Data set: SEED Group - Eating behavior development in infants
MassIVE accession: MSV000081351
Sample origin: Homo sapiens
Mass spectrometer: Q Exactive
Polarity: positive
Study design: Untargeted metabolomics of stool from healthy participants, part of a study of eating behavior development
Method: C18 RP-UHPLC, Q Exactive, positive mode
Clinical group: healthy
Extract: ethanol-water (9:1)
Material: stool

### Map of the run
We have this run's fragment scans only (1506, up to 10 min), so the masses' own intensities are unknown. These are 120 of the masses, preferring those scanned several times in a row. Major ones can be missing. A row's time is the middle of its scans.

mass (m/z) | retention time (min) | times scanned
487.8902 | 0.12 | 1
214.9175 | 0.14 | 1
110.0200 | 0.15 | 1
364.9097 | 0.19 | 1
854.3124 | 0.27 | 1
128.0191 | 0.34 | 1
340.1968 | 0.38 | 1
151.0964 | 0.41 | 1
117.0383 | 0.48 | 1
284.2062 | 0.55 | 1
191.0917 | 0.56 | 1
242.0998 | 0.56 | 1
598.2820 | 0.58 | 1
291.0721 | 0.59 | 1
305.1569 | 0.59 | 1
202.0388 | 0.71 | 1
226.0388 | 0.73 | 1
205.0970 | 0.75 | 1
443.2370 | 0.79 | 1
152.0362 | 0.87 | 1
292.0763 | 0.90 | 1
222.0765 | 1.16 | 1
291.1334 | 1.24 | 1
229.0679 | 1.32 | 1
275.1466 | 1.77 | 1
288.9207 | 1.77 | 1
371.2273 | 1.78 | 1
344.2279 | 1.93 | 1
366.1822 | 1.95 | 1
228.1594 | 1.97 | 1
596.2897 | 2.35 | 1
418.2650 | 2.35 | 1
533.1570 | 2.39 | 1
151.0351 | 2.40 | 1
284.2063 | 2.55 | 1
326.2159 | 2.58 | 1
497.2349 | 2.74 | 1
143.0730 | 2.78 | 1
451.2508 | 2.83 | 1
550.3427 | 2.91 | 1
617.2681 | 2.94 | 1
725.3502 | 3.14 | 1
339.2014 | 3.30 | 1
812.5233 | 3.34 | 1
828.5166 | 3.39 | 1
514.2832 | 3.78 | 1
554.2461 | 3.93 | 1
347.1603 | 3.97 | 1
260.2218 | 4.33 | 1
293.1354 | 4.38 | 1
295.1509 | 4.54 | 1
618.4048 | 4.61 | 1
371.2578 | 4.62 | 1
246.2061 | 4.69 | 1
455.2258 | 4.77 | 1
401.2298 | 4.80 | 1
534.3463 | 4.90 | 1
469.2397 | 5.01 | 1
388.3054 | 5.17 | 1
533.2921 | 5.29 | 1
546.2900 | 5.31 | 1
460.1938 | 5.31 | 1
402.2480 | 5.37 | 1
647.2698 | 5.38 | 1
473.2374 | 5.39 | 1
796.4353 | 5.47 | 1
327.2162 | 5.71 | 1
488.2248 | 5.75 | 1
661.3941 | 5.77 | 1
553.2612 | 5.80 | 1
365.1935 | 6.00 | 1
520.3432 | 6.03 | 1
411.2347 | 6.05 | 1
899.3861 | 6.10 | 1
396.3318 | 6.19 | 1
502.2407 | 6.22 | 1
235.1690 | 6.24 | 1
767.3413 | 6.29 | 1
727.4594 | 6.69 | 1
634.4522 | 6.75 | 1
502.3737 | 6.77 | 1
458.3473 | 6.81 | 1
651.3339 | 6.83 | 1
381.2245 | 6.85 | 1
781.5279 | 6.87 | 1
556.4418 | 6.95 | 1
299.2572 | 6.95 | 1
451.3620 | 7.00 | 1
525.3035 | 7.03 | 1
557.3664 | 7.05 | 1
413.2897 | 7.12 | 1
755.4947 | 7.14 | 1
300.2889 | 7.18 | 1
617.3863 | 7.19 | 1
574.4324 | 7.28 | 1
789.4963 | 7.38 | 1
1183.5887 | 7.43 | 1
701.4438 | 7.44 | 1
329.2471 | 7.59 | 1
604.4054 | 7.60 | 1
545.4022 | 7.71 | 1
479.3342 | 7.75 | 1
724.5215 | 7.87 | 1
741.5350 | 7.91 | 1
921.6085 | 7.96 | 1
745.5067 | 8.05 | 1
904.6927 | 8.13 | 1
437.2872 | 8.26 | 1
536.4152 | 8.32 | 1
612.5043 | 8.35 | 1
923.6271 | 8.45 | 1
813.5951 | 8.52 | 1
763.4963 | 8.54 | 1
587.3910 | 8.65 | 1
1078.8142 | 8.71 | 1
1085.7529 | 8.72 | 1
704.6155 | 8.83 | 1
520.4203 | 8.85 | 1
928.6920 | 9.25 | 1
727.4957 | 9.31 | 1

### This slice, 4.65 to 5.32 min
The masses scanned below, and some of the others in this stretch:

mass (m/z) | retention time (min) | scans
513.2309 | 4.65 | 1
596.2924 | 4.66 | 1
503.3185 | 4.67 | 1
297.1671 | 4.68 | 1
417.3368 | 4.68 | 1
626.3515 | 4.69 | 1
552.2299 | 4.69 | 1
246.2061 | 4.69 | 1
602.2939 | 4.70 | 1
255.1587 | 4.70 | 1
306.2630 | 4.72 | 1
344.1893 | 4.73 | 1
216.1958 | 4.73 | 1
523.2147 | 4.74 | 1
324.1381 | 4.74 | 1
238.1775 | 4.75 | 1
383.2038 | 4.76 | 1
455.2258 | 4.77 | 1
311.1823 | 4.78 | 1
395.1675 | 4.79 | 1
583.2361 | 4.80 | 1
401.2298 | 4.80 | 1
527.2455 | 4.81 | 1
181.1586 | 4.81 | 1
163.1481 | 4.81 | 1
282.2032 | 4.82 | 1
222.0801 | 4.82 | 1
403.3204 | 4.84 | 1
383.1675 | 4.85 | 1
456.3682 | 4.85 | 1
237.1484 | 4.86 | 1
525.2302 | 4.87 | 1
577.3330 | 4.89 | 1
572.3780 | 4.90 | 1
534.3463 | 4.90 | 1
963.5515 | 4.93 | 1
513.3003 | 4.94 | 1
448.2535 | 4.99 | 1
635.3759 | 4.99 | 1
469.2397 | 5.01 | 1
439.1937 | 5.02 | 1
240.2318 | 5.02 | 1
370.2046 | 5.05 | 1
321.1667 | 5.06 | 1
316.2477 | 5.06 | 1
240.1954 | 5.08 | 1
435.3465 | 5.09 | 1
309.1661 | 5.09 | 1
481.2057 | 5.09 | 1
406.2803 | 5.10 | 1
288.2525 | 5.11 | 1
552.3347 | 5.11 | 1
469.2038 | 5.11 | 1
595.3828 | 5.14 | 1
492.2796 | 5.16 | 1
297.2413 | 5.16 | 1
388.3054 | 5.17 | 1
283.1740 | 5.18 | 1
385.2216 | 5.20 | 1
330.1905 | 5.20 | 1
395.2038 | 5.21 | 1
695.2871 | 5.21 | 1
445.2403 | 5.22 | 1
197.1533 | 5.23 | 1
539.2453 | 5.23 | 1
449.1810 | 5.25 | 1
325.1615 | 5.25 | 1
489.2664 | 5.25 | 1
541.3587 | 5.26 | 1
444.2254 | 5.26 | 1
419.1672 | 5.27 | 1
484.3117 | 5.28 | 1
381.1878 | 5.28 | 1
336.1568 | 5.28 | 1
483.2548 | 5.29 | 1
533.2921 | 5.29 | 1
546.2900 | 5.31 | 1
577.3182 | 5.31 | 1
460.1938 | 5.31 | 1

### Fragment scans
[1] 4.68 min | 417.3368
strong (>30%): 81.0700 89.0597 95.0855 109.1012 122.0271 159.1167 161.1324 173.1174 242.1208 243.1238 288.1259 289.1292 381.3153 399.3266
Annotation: Composition C27H45O3+; not identified further. Class: Steroids and steroid derivatives.
Peaks:
- 81.0700: C6H9+
- 95.0855: C7H11+
- 109.1012: C8H13+
- 159.1167: C12H15+
- 161.1324: C12H17+
- 173.1174: C9H17O3+
- 381.3153: C27H41O+ (loss of 2 H2O)
- 399.3266: C27H43O2+ (loss of H2O)

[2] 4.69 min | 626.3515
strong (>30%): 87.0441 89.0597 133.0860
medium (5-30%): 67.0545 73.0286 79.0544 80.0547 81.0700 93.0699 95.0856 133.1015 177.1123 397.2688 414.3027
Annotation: Composition C32H52NO11+; not identified further. Class: Steroids and steroid derivatives.
Peaks:
- 67.0545: C5H7+
- 73.0286: C3H5O2+
- 79.0544: C6H7+
- 81.0700: C6H9+
- 87.0441: C4H7O2+
- 89.0597: C4H9O2+
- 93.0699: C7H9+
- 95.0856: C7H11+
- 177.1123: C8H17O4+

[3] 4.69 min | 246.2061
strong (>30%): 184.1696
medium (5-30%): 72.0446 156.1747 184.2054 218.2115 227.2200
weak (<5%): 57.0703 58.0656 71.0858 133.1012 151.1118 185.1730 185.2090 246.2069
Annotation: Ion C13H28NO3+, likely [M+H]+ of C13H27NO3; structure open.
Peaks:
- 57.0703: C4H9+
- 72.0446: C3H6NO+
- 156.1747: C10H22N+ (loss of C3H6O3)
- 184.1696: C11H22NO+ (loss of C2H6O2)
- 184.2054: C12H26N+ (loss of CH2O3)
- 218.2115: C12H28NO2+ (loss of CO)
- 246.2069: C13H28NO3+ precursor
Chance of each structure for C13H27NO3 [M+H]+:
- CCCCCCCCN(C=O)CCOCCO (in silico) 0.14
- N-[2-(2-hydroxyethoxy)ethyl]nonanamide, CCCCCCCCC(=O)NCCOCCO 0.08
- none of these 0.78

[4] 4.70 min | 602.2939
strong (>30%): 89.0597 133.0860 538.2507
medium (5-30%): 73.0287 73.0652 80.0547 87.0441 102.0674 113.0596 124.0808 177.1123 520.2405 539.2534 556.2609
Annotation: Small ions: 113.0596 C6H9O2+, 89.0597 C4H9O2+, 87.0441 C4H7O2+, 73.0652 C4H9O+, 73.0287 C3H5O2+. Possible markers: 89.0597 (polyethylene glycol unit).

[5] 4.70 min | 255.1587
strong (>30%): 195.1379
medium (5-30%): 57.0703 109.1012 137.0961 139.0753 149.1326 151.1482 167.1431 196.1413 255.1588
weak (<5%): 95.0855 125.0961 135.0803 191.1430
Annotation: Composition C14H23O4+; not identified further.
Peaks:
- 57.0703: C4H9+
- 95.0855: C7H11+
- 109.1012: C8H13+
- 125.0961: C8H13O+
- 137.0961: C9H13O+
- 139.0753: C8H11O2+
- 149.1326: C11H17+
- 151.1482: C11H19+
- 167.1431: C11H19O+ (loss of C3H4O3)
- 195.1379: C12H19O2+ (loss of C2H4O2)
- 255.1588: C14H23O4+ precursor

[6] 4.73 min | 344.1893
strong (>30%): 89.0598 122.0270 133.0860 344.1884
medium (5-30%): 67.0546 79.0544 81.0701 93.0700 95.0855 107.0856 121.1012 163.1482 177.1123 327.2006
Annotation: Tentative composition C17H30NO4S+.
Peaks:
- 67.0546: C5H7+
- 79.0544: C6H7+
- 81.0701: C6H9+
- 93.0700: C7H9+
- 95.0855: C7H11+
- 107.0856: C8H11+
- 122.0270: C3H8NO2S+
- 163.1482: C12H19+
- 344.1884: C17H30NO4S+ precursor

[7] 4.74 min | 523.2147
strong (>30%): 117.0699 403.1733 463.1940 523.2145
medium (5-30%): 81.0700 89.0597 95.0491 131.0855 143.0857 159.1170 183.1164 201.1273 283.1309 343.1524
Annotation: Tentative composition C24H36NaO11+. Another ion of the same compound would help confirm this.
Peaks:
- 81.0700: C6H9+
- 89.0597: C4H9O2+
- 95.0491: C6H7O+
- 117.0699: C9H9+
- 131.0855: C10H11+
- 143.0857: C11H11+
- 159.1170: C12H15+
- 183.1164: C14H15+
- 201.1273: C14H17O+
- 283.1309: C16H20NaO3+
- 343.1524: C18H24NaO5+
- 403.1733: C20H28NaO7+
- 463.1940: C22H32NaO9+ (loss of C2H4O2)
- 523.2145: C24H36NaO11+ precursor

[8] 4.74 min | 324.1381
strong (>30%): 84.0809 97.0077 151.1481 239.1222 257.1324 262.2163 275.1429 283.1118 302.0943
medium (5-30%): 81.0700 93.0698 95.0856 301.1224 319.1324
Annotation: Small ions: 151.1481 C11H19+, 95.0856 C7H11+, 93.0698 C7H9+, 84.0809 C5H10N+, 81.0700 C6H9+. Possible markers: 84.0809 (lysine or pipecolate immonium).

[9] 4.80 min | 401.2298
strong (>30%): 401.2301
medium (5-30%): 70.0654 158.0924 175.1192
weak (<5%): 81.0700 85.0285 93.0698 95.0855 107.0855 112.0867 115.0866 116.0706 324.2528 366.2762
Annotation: Small ions: 158.0924 C6H12N3O2+, 116.0706 C5H10NO2+, 115.0866 C5H11N2O+, 112.0867 C5H10N3+, 107.0855 C8H11+, 95.0855 C7H11+, 93.0698 C7H9+, 85.0285 C4H5O2+, 81.0700 C6H9+, 70.0654 C4H8N+. Possible markers: 70.0654 (proline immonium). Candidate ion formulas, none certain: C20H29N6O3+ 0.34.

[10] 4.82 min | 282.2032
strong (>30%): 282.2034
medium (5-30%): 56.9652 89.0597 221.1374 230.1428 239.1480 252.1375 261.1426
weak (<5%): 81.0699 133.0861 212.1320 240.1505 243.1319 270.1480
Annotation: Small ions: 89.0597 C4H9O2+, 81.0699 C6H9+. Possible markers: 89.0597 (polyethylene glycol unit).

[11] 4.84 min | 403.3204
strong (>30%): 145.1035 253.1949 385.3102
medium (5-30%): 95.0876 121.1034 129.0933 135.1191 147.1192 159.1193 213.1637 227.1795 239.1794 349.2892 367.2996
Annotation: Composition C26H43O3+; not identified further. This scan alone may not settle the call. Much of the strong signal is not assigned to this ion.

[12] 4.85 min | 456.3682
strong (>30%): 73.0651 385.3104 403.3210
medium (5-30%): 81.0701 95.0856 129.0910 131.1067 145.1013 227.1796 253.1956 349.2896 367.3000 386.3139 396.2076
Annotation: [M+NH4]+ of C26H46O5; a weak lead is CC(O)C(O)CCC(C)C1CCC2C3C(O)CC4CC(O)CCC4(C)C3CC(O)C12C or something close to it. Class: Steroids and steroid derivatives.
Peaks:
- 73.0651: C4H9O+
- 81.0701: C6H9+
- 95.0856: C7H11+
- 129.0910: C7H13O2+
- 131.1067: C7H15O2+
- 145.1013: C11H13+
- 227.1796: C17H23+
- 367.3000: C26H39O+
- 385.3104: C26H41O2+
- 403.3210: C26H43O3+ (loss of 2 H2O + NH3)
Chance of each structure for C26H46O5 [M+NH4]+:
- CC(O)C(O)CCC(C)C1CCC2C3C(O)CC4CC(O)CCC4(C)C3CC(O)C12C 0.22
- CC(CCC(O)CCO)C1CCC2C3C(O)CC4CC(O)CCC4(C)C3CC(O)C12C 0.13
- none of these 0.65

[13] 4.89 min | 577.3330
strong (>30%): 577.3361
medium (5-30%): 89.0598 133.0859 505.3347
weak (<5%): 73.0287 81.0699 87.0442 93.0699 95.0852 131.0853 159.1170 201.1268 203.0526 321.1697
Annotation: Ion C30H50NaO9+, likely [M+Na]+ of C30H50O9; structure open. Another ion of the same compound would help confirm this.
Peaks:
- 73.0287: C3H5O2+
- 81.0699: C6H9+
- 87.0442: C4H7O2+
- 89.0598: C4H9O2+
- 93.0699: C7H9+
- 95.0852: C7H11+
- 131.0853: C10H11+
- 159.1170: C12H15+
- 201.1268: C14H17O+
- 203.0526: C6H12NaO6+
- 321.1697: C18H25O5+
- 577.3361: C30H50NaO9+ precursor

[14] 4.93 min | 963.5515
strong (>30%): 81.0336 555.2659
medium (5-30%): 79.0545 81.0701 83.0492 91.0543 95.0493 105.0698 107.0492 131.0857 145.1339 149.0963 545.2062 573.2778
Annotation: Small ions: 149.0963 C10H13O+, 145.1339 C7H17N2O+, 131.0857 C10H11+, 107.0492 C7H7O+, 105.0698 C8H9+, 95.0493 C6H7O+, 91.0543 C7H7+, 83.0492 C5H7O+, 81.0701 C6H9+, 81.0336 C5H5O+, 79.0545 C6H7+. Possible markers: 91.0543 (benzyl or tropylium).

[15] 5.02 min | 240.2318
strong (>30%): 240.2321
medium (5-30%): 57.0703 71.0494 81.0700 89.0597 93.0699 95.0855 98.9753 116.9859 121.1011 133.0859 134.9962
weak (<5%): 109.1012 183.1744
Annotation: Tentative composition C15H30NO+. Possibly formed in the source.
Peaks:
- 57.0703: C4H9+
- 71.0494: C4H7O+
- 81.0700: C6H9+
- 93.0699: C7H9+
- 95.0855: C7H11+
- 109.1012: C8H13+
- 183.1744: C12H23O+ (loss of C3H7N)
- 240.2321: C15H30NO+ precursor

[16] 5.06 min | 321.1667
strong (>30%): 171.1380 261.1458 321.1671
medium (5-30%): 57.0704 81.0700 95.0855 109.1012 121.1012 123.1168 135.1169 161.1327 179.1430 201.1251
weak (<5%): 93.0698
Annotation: Ion C16H26NaO5+, likely [M+Na]+ of C16H26O5; structure open.
Peaks:
- 57.0704: C4H9+
- 81.0700: C6H9+
- 93.0698: C7H9+
- 95.0855: C7H11+
- 109.1012: C8H13+
- 123.1168: C9H15+
- 135.1169: C10H15+
- 161.1327: C12H17+
- 171.1380: C10H19O2+
- 179.1430: C12H19O+
- 201.1251: C12H18NaO+
- 261.1458: C14H22NaO3+ (loss of C2H4O2)
- 321.1671: C16H26NaO5+ precursor

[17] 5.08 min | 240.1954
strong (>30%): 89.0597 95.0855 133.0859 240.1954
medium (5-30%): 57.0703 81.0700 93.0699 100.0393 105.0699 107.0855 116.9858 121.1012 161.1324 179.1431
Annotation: Tentative composition C14H26NO2+.
Peaks:
- 57.0703: C4H9+
- 81.0700: C6H9+
- 93.0699: C7H9+
- 95.0855: C7H11+
- 100.0393: C4H6NO2+
- 105.0699: C8H9+
- 107.0855: C8H11+
- 161.1324: C12H17+
- 179.1431: C12H19O+ (loss of C2H7NO)
- 240.1954: C14H26NO2+ precursor

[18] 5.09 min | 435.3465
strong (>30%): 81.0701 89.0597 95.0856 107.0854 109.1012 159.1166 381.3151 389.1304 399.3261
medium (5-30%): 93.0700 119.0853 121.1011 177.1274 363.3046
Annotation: Likely Latimerol, CC(CCCC(CO)CO)C1CCC2C3C(O)CC4CC(O)CCC4(C)C3CC(O)C12C or a close isomer (C27H48O5, [M+H-H2O]+). Class: Steroids and steroid derivatives.
Peaks:
- 81.0701: C6H9+
- 93.0700: C7H9+
- 95.0856: C7H11+
- 107.0854: C8H11+
- 109.1012: C8H13+
- 119.0853: C9H11+
- 159.1166: C12H15+
- 177.1274: C12H17O+
- 363.3046: C27H39+
- 381.3151: C27H41O+ (loss of 3 H2O)
- 399.3261: C27H43O2+ (loss of 2 H2O)

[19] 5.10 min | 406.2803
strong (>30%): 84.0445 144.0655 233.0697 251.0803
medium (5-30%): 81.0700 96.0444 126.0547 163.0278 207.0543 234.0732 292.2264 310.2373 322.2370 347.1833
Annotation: Tentative composition C20H40NO7+.
Peaks:
- 81.0700: C6H9+
- 84.0445: C4H6NO+
- 96.0444: C5H6NO+
- 126.0547: C6H8NO2+
- 144.0655: C6H10NO3+
- 292.2264: C18H30NO2+
- 310.2373: C18H32NO3+
- 322.2370: C19H32NO3+
Chance of each structure for C20H39NO7 [M+H]+:
- CCCCCCCCCCCC(O)CC(=O)NC1C(O)OC(CO)C(O)C1O (in silico) 0.09
- CCCCCCCCCCCC(O)CC(=O)OC1C(N)C(O)OC(CO)C1O 0.04
- none of these 0.87

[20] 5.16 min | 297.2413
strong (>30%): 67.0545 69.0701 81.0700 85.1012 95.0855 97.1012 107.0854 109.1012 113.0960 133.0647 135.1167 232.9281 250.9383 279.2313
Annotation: Precursor loses H2O to 279.2313. Small ions: 135.1167 C10H15+, 113.0960 C7H13O+, 109.1012 C8H13+, 107.0854 C8H11+, 97.1012 C7H13+, 95.0855 C7H11+, 85.1012 C6H13+, 81.0700 C6H9+, 69.0701 C5H9+, 67.0545 C5H7+.

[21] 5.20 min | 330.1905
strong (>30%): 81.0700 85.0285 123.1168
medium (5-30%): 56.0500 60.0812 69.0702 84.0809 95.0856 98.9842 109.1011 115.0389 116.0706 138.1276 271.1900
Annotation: [M+H]+ of CAR 9:2;O2, C16H27NO6 (rule-based lipid annotation).
Peaks:
- 56.0500: C3H6N+
- 60.0812: C3H10N+
- 69.0702: C5H9+
- 81.0700: C6H9+
- 84.0809: C5H10N+
- 85.0285: C4H5O2+
- 95.0856: C7H11+
- 109.1011: C8H13+
- 115.0389: C5H7O3+
- 116.0706: C5H10NO2+
- 123.1168: C9H15+
- 138.1276: C9H16N+
- 271.1900: C15H27O4+ (loss of CHNO2)

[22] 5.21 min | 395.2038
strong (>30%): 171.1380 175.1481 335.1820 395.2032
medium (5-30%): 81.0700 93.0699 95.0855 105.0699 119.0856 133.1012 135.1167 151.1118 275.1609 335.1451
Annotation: Ion C19H32NaO7+, likely [M+Na]+ of C19H32O7; structure open.
Peaks:
- 81.0700: C6H9+
- 93.0699: C7H9+
- 95.0855: C7H11+
- 105.0699: C8H9+
- 119.0856: C9H11+
- 135.1167: C10H15+
- 151.1118: C10H15O+
- 171.1380: C10H19O2+
- 175.1481: C13H19+
- 275.1609: C15H24NaO3+
- 335.1451: C16H24NaO6+ (loss of C3H8O)
- 335.1820: C17H28NaO5+ (loss of C2H4O2)
- 395.2032: C19H32NaO7+ precursor

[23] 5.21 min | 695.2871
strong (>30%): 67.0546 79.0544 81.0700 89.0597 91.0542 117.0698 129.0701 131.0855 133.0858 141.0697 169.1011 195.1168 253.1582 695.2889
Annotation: Tentative composition C32H48NaO15+. Another ion of the same compound would help confirm this.
Peaks:
- 67.0546: C5H7+
- 79.0544: C6H7+
- 81.0700: C6H9+
- 89.0597: C4H9O2+
- 91.0542: C7H7+
- 117.0698: C9H9+
- 129.0701: C10H9+
- 131.0855: C10H11+
- 141.0697: C11H9+
- 169.1011: C13H13+
- 195.1168: C15H15+
- 253.1582: C18H21O+
- 695.2889: C32H48NaO15+ precursor

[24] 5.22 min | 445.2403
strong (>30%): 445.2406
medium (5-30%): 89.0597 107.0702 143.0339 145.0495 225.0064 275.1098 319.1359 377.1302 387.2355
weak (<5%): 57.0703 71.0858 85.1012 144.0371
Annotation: Ion C20H38NaO9+, likely [M+Na]+ of C20H38O9; structure open.
Peaks:
- 57.0703: C4H9+
- 71.0858: C5H11+
- 85.1012: C6H13+
- 89.0597: C4H9O2+
- 107.0702: C4H11O3+
- 143.0339: C6H7O4+
- 145.0495: C6H9O4+
- 275.1098: C10H20NaO7+
- 319.1359: C12H24NaO8+
- 387.2355: C18H36NaO7+ (loss of C2H2O2)
- 445.2406: C20H38NaO9+ precursor
Chance of each structure for C20H38O9 [M+Na]+:
- CCCCCCCC(=O)OCCOCCOCCOCCOCCOCC(=O)O 0.34
- CCCCC(CC)C(=O)OCCOCCOCCOCCOCCOCC(=O)O 0.20
- none of these 0.46

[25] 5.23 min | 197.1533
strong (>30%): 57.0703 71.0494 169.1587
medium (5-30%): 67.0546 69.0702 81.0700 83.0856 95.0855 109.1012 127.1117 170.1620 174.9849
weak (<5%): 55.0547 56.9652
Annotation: Composition C12H21O2+; not identified further.
Peaks:
- 55.0547: C4H7+
- 57.0703: C4H9+
- 67.0546: C5H7+
- 69.0702: C5H9+
- 71.0494: C4H7O+
- 81.0700: C6H9+
- 83.0856: C6H11+
- 95.0855: C7H11+
- 109.1012: C8H13+ (loss of C4H8O2)
- 127.1117: C8H15O+ (loss of C4H6O)
- 169.1587: C11H21O+ (loss of CO)

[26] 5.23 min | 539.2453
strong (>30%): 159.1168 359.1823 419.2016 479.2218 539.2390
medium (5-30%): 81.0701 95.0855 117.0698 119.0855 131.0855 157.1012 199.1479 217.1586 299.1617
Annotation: Precursor loses C6H12O6 to 359.1823. Candidate ion formulas, none certain: C22H39N2O13+ 0.65. The first would be C22H38N2O13 as [M+H]+. If C22H39N2O13+: peaks explained: 479.2218 C20H35N2O11+, 419.2016 C18H31N2O9+, 359.1823 C16H27N2O7+, 217.1586 C15H21O+, 199.1479 C15H19+, 159.1168 C12H15+, 157.1012 C12H13+, 131.0855 C10H11+, 119.0855 C9H11+, 117.0698 C9H9+, 95.0855 C7H11+, 81.0701 C6H9+.

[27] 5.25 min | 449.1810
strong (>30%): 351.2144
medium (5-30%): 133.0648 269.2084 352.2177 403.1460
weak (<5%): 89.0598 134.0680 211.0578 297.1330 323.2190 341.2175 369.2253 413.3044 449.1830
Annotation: Ion C18H34NaO9S+, likely [M+Na]+ of C18H34O9S; structure open. Class: Fatty Acyls. Another ion of the same compound would help confirm this.
Peaks:
- 133.0648: C9H9O+
- 269.2084: C14H30NaO3+
- 351.2144: C18H32NaO5+ (loss of H2O4S)
- 449.1830: C18H34NaO9S+ precursor

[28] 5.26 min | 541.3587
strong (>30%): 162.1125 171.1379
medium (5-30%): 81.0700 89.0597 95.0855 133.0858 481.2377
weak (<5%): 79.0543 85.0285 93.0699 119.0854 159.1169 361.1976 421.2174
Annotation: Composition C26H53O11+; not identified further.

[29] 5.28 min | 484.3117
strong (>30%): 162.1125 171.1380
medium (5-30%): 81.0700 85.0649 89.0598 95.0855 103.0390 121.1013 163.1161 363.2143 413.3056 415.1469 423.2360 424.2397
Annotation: Small ions: 171.1380 C10H19O2+, 162.1125 C7H16NO3+, 103.0390 C4H7O3+, 95.0855 C7H11+, 89.0598 C4H9O2+, 85.0649 C5H9O+, 81.0700 C6H9+.

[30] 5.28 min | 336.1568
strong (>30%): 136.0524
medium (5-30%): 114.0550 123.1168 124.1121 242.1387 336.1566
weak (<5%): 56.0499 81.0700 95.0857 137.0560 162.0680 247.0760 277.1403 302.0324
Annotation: Tentative composition C15H27ClNO5+.
Peaks:
- 114.0550: C5H8NO2+
- 123.1168: C9H15+
- 124.1121: C8H14N+
- 136.0524: C5H11ClNO+
- 242.1387: C12H20NO4+ (loss of C3H7ClO)
- 336.1566: C15H27ClNO5+ precursor
Chance of each structure for C15H26ClNO5 [M+H]+:
- CC1(C)CC(OC(=O)CCC(=O)O)CC(C)(C)N1OCCCl (in silico) 0.15
- none of these 0.85

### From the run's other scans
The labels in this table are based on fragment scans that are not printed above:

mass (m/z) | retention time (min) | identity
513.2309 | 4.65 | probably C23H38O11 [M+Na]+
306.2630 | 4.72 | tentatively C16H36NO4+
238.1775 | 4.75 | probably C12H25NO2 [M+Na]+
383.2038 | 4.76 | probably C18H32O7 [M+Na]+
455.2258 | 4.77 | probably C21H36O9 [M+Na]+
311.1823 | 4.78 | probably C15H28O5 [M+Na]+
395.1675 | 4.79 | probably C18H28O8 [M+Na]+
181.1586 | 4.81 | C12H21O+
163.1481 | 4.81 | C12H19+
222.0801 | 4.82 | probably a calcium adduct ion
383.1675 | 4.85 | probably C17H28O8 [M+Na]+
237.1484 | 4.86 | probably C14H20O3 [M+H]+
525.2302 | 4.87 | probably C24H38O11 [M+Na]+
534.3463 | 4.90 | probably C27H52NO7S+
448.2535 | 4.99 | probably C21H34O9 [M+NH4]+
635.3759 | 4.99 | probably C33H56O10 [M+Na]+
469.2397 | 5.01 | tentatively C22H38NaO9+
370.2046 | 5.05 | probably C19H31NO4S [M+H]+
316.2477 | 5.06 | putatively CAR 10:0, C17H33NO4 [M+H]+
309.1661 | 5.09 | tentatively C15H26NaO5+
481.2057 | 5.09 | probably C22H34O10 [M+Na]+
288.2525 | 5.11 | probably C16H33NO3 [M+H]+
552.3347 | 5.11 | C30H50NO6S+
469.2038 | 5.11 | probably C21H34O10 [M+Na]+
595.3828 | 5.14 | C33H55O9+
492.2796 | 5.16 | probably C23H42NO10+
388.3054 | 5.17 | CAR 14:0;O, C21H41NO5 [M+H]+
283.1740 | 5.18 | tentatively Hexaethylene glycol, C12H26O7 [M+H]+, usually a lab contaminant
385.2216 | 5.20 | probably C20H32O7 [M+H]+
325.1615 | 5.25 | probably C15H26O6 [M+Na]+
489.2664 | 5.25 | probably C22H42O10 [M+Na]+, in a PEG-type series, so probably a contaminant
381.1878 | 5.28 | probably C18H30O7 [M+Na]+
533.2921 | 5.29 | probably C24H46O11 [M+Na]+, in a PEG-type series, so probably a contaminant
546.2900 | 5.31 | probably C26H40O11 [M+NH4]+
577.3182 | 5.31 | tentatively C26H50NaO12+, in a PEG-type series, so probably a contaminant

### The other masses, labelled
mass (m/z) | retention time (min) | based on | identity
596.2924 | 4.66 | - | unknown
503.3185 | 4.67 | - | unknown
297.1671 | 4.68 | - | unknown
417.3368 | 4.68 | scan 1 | C27H45O3+
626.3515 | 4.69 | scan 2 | C32H52NO11+
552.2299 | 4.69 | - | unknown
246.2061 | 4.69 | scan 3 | probably C13H27NO3 [M+H]+
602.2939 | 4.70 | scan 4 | unknown
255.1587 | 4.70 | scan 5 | C14H23O4+
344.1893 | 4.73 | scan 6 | tentatively C17H30NO4S+
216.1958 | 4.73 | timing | probably [M+H]+ of the molecule that gives 238.1775 (C12H25NO2)
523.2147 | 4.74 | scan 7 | tentatively C24H36NaO11+
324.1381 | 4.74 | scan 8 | unknown
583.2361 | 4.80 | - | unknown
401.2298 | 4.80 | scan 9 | unknown
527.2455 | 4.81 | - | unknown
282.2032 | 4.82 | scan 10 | unknown
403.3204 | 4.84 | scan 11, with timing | probably [M+H-2H2O]+ of the molecule that gives 456.3682 (C26H46O5)
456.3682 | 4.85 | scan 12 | tentatively CC(O)C(O)CCC(C)C1CCC2C3C(O)CC4CC(O)CCC4(C)C3CC(O)C12C or an isomer, C26H46O5 [M+NH4]+
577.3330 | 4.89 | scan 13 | probably C30H50O9 [M+Na]+
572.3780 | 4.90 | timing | probably [M+NH4]+ of the molecule that gives 577.3330 (C30H50O9)
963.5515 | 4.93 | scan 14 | unknown
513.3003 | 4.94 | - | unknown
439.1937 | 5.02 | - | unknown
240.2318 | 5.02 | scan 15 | tentatively C15H30NO+
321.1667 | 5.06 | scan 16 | probably C16H26O5 [M+Na]+
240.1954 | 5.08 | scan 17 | tentatively C14H26NO2+
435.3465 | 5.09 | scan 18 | likely Latimerol or an isomer, C27H48O5 [M+H-H2O]+
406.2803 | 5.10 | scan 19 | tentatively C20H40NO7+
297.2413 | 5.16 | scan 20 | unknown
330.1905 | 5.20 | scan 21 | CAR 9:2;O2, C16H27NO6 [M+H]+
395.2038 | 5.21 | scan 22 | probably C19H32O7 [M+Na]+
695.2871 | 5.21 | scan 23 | tentatively C32H48NaO15+
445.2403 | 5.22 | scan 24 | probably C20H38O9 [M+Na]+, in a PEG-type series, so probably a contaminant
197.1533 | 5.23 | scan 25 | C12H21O2+
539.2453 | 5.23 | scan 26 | unknown
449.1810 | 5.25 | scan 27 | probably C18H34O9S [M+Na]+
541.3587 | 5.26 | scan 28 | probably C26H53O11+
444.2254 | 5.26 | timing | probably [M+NH4]+ of the molecule that gives 449.1810 (C18H34O9S)
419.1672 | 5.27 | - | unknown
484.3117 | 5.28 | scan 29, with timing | probably [M+NH4]+ of the molecule that gives 489.2664 (C22H42O10), in a PEG-type series, so probably a contaminant
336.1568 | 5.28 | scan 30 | tentatively C15H27ClNO5+
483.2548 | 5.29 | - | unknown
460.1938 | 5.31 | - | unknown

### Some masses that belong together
- At 4.75 min, 2 masses probably come from one molecule, C12H25NO2: 238.1775 [M+Na]+ and 216.1958 [M+H]+.
- At 4.85 min, 2 masses probably come from one molecule, tentatively CC(O)C(O)CCC(C)C1CCC2C3C(O)CC4CC(O)CCC4(C)C3CC(O)C12C or an isomer (C26H46O5): 456.3682 [M+NH4]+ and 403.3204 [M+H-2H2O]+.
- At 4.89 min, 2 masses probably come from one molecule, C30H50O9: 577.3330 [M+Na]+ and 572.3780 [M+NH4]+.
- At 5.25 min, 2 masses probably come from one molecule, C18H34O9S: 449.1810 [M+Na]+ and 444.2254 [M+NH4]+.
- At 5.25 min, 2 masses probably come from one molecule, C22H42O10, in a PEG-type series, so probably a contaminant: 489.2664 [M+Na]+ and 484.3117 [M+NH4]+.